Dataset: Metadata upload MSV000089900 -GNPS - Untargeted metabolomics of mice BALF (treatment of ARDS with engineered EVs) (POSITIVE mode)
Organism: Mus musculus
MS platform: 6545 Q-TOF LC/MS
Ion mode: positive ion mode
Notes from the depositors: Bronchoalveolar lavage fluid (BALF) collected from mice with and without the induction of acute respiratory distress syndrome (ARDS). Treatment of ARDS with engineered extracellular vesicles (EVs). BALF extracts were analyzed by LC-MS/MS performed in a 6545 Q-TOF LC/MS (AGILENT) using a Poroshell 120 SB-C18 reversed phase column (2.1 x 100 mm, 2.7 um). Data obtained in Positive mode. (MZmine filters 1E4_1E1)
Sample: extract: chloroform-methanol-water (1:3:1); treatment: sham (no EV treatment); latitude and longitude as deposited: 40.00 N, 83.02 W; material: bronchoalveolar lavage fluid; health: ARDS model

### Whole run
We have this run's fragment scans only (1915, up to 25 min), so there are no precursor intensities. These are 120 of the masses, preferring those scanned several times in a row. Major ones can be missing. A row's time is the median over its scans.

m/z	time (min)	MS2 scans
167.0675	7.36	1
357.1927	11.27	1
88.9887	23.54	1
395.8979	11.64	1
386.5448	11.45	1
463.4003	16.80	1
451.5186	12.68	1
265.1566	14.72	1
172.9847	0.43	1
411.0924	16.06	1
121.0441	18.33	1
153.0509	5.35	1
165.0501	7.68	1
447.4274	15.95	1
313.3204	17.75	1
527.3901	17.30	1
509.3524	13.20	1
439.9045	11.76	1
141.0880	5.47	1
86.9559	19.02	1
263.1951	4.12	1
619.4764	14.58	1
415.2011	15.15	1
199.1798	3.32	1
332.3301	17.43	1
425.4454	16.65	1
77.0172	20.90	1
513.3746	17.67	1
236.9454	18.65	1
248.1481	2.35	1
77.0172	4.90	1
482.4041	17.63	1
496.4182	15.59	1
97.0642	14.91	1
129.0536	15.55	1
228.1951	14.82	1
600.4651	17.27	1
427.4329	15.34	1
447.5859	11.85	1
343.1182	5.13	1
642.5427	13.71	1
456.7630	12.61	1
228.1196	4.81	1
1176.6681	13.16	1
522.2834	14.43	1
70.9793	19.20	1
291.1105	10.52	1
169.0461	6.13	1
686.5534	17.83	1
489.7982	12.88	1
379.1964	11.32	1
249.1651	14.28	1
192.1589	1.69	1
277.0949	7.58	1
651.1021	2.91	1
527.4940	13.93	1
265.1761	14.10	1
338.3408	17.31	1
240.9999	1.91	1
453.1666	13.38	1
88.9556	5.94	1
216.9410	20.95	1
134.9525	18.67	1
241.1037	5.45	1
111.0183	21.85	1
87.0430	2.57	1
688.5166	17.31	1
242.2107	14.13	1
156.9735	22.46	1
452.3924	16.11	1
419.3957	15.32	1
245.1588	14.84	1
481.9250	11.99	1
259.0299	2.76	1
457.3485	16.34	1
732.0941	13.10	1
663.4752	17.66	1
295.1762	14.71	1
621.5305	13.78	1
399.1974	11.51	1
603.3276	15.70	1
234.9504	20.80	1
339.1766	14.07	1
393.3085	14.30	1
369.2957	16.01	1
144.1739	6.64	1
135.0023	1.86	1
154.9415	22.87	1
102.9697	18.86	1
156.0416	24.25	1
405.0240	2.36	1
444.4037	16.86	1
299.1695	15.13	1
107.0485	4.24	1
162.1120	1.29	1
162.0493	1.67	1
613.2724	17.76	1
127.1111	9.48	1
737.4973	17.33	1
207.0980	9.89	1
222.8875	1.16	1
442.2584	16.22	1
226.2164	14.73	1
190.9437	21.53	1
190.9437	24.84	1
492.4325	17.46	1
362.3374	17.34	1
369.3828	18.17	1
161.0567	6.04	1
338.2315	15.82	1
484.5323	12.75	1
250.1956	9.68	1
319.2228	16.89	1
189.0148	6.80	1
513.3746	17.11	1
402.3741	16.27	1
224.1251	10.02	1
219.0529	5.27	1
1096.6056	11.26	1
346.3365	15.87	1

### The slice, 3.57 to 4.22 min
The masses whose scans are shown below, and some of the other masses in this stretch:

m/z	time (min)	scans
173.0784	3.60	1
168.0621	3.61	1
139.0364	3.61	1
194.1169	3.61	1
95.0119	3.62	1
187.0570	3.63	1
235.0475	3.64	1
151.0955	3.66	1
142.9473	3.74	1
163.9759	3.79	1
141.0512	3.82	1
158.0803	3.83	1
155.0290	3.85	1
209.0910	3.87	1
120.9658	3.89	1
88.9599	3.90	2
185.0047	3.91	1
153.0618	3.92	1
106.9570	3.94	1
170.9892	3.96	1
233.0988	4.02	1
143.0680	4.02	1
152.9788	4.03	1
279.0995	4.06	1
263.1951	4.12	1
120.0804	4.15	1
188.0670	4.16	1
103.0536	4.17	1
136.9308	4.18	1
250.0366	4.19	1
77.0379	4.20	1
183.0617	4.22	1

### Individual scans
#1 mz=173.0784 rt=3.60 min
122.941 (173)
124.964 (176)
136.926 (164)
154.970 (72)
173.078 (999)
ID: Reads as inorganic or metal-containing ion. A better scan would help confirm this. Estimated probability 0.73.

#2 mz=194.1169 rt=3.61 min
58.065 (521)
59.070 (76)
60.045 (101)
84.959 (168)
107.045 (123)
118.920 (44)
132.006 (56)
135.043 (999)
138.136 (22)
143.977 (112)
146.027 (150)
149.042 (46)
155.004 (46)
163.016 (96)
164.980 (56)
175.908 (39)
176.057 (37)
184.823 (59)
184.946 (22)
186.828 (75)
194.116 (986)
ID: Composition C11H16NO2+; not identified further. A better scan would help confirm this. Estimated probability 0.98.
Ranked candidates for C11H16NO2 [M]+: (4-carboxyphenyl)methyl-trimethylazanium, C[N+](C)(C)Cc1ccc(C(=O)O)cc1 (0.47); (3-carboxyphenyl)methyl-trimethylazanium, C[N+](C)(C)Cc1cccc(C(=O)O)c1 (0.04); something else (0.49)
Peak assignments: m/z 58.065 C3H8N+; m/z 60.045 C2H6NO+; m/z 135.043 C8H7O2+ (loss of C3H9N); m/z 194.116 C11H16NO2+ precursor

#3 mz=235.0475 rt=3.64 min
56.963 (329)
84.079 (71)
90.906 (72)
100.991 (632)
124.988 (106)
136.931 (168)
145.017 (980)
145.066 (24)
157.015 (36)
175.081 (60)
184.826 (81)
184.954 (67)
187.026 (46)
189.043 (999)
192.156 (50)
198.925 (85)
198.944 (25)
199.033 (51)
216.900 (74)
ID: Reads as calcium adduct ion (CaC7H15O6+). Estimated probability 0.58.

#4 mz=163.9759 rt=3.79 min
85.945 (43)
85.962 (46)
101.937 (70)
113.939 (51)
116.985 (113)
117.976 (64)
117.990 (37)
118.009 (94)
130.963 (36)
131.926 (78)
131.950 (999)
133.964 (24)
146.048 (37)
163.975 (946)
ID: Reads as inorganic or metal-containing ion. Estimated probability 0.80.

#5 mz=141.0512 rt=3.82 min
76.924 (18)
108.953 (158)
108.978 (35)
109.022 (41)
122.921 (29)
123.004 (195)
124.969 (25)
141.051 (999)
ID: Best ion formula, uncertain: C5H10NaO3+.

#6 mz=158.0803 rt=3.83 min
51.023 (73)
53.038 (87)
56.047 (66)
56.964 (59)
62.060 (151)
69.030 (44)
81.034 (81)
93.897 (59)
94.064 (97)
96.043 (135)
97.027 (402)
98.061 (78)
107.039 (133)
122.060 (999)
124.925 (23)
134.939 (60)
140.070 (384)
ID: Best ion formula, uncertain: C7H12NO3+. A better scan would help confirm this. Estimated probability 0.89.
Ranked candidates for C7H13NO4 [M+H-H2O]+: Calistegin B2, OC1C2CCC(O)(N2)C(O)C1O (0.23); something else (0.77)
Peak assignments: m/z 51.023 C4H3+; m/z 53.038 C4H5+; m/z 62.060 C2H8NO+ (loss of C5H4O2); m/z 94.064 C6H8N+ (loss of CH2O2 + H2O); m/z 96.043 C5H6NO+ (loss of C2H6O2); m/z 122.060 C7H8NO+ (loss of 2 H2O); m/z 140.070 C7H10NO2+ (loss of H2O)

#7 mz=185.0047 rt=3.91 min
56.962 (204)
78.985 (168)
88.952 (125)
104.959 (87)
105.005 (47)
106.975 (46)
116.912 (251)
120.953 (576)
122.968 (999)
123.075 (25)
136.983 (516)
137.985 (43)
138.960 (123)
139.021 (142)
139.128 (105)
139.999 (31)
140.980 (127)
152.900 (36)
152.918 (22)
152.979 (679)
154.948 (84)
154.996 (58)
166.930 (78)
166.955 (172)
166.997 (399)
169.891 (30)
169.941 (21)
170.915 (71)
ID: Reads as inorganic or metal-containing ion. Estimated probability 0.80.

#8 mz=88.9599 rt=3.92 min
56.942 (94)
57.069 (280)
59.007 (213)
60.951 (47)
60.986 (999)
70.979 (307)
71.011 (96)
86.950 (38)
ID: Reads as inorganic or metal-containing ion. Estimated probability 0.80.

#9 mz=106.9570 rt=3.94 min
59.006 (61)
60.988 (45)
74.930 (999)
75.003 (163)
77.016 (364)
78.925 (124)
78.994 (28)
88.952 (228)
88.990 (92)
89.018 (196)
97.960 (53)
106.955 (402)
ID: Losses from the precursor: C2H4 to 78.925, CH4O to 74.930. No confident formula. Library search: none.

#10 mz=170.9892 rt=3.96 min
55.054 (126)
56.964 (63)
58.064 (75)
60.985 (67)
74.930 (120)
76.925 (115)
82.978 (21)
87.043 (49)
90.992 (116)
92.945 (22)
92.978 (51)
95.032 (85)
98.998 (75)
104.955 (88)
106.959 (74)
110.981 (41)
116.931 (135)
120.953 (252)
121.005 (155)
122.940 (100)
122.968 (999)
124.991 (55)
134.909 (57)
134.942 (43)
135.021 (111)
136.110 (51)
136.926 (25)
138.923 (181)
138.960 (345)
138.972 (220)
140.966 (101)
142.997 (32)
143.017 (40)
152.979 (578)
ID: Reads as inorganic or metal-containing ion. Estimated probability 0.80.

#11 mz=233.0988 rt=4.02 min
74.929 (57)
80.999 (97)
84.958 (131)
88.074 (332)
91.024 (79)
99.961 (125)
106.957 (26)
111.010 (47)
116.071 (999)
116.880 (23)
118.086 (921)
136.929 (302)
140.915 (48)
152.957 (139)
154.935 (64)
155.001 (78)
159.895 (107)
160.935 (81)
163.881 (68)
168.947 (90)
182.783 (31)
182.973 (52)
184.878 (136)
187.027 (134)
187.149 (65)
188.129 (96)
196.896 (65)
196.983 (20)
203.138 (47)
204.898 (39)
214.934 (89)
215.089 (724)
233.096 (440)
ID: Losses from the precursor: H2O to 215.089. No confident formula. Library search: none.

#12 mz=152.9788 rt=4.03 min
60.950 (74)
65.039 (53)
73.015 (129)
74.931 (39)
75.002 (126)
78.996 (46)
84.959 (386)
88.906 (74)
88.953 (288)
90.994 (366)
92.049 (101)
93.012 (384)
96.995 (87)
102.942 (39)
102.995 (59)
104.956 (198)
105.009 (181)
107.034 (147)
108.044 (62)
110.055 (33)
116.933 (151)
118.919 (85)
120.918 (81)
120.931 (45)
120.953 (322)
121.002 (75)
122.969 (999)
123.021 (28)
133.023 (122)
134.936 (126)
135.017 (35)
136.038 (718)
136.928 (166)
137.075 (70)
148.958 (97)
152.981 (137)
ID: Reads as inorganic or metal-containing ion. A better scan would help confirm this. Estimated probability 0.78.

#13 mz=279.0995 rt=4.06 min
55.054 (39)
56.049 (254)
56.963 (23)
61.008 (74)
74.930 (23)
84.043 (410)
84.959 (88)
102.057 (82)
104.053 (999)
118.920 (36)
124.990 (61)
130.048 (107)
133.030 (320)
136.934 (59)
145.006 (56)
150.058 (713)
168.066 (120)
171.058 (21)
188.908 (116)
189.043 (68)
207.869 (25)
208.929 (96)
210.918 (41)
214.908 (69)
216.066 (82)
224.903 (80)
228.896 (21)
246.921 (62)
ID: Likely gamma-Glutamylmethionine, CSCCC(NC(=O)CCC(N)C(=O)O)C(=O)O (C10H18N2O5S, [M+H]+). Estimated probability 0.73. Likely class: Carboxylic acids and derivatives. A better scan would help confirm this.
Ranked candidates for C10H18N2O5S [M+H]+: gamma-Glutamylmethionine, CSCCC(NC(=O)CCC(N)C(=O)O)C(=O)O (0.73); something else (0.27)
Peak assignments: m/z 56.049 C3H6N+; m/z 84.043 C4H6NO+; m/z 104.053 C4H10NS+; m/z 124.990 C2H5O4S+; m/z 145.006 C4H5N2O2S+; m/z 150.058 C5H12NO2S+

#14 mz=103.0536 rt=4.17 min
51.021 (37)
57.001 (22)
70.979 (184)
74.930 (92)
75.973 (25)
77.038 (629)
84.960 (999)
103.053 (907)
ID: Composition C8H7+; not identified further. Possibly formed in the source.

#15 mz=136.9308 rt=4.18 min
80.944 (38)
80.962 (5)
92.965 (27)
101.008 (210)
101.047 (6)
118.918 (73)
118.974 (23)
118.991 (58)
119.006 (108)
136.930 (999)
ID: Reads as inorganic or metal-containing ion. A better scan would help confirm this. Estimated probability 0.76.

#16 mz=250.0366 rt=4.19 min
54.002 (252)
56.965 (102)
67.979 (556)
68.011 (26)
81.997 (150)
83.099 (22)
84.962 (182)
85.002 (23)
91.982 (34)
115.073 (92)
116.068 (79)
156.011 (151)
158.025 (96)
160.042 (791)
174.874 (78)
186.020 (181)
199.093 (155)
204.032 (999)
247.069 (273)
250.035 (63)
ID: Losses from the precursor: CH2O2 to 204.032, CH2O2 + H2O to 186.020. No confident formula. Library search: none.

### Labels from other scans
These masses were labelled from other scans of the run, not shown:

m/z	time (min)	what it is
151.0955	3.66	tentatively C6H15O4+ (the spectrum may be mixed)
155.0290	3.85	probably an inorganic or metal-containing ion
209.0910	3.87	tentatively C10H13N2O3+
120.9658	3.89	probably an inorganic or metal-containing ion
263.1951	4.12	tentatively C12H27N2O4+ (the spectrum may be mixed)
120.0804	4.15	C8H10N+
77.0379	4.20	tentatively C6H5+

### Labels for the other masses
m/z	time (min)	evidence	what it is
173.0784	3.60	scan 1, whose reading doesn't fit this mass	unassigned
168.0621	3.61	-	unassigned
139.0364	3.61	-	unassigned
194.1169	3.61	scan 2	probably C11H16NO2+
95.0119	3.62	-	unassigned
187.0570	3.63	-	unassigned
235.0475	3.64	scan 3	probably a calcium adduct ion
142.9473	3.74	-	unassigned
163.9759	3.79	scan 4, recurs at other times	probably an inorganic or metal-containing ion (perhaps background, or a peak's tail)
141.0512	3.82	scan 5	tentatively C5H10NaO3+
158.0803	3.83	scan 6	tentatively C7H12NO3+
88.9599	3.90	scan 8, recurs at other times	probably an inorganic or metal-containing ion (perhaps background, or a peak's tail)
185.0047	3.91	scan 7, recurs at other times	probably an inorganic or metal-containing ion (perhaps background, or a peak's tail)
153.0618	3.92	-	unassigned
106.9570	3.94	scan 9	unassigned
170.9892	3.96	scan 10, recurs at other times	probably an inorganic or metal-containing ion (perhaps background, or a peak's tail)
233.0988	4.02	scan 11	unassigned
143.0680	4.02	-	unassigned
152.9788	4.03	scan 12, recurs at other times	probably an inorganic or metal-containing ion (perhaps background, or a peak's tail)
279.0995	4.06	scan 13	likely gamma-Glutamylmethionine, C10H18N2O5S [M+H]+
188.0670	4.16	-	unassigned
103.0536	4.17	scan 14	probably C8H7+
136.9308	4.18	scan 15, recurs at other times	probably an inorganic or metal-containing ion (perhaps background, or a peak's tail)
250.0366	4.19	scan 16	unassigned
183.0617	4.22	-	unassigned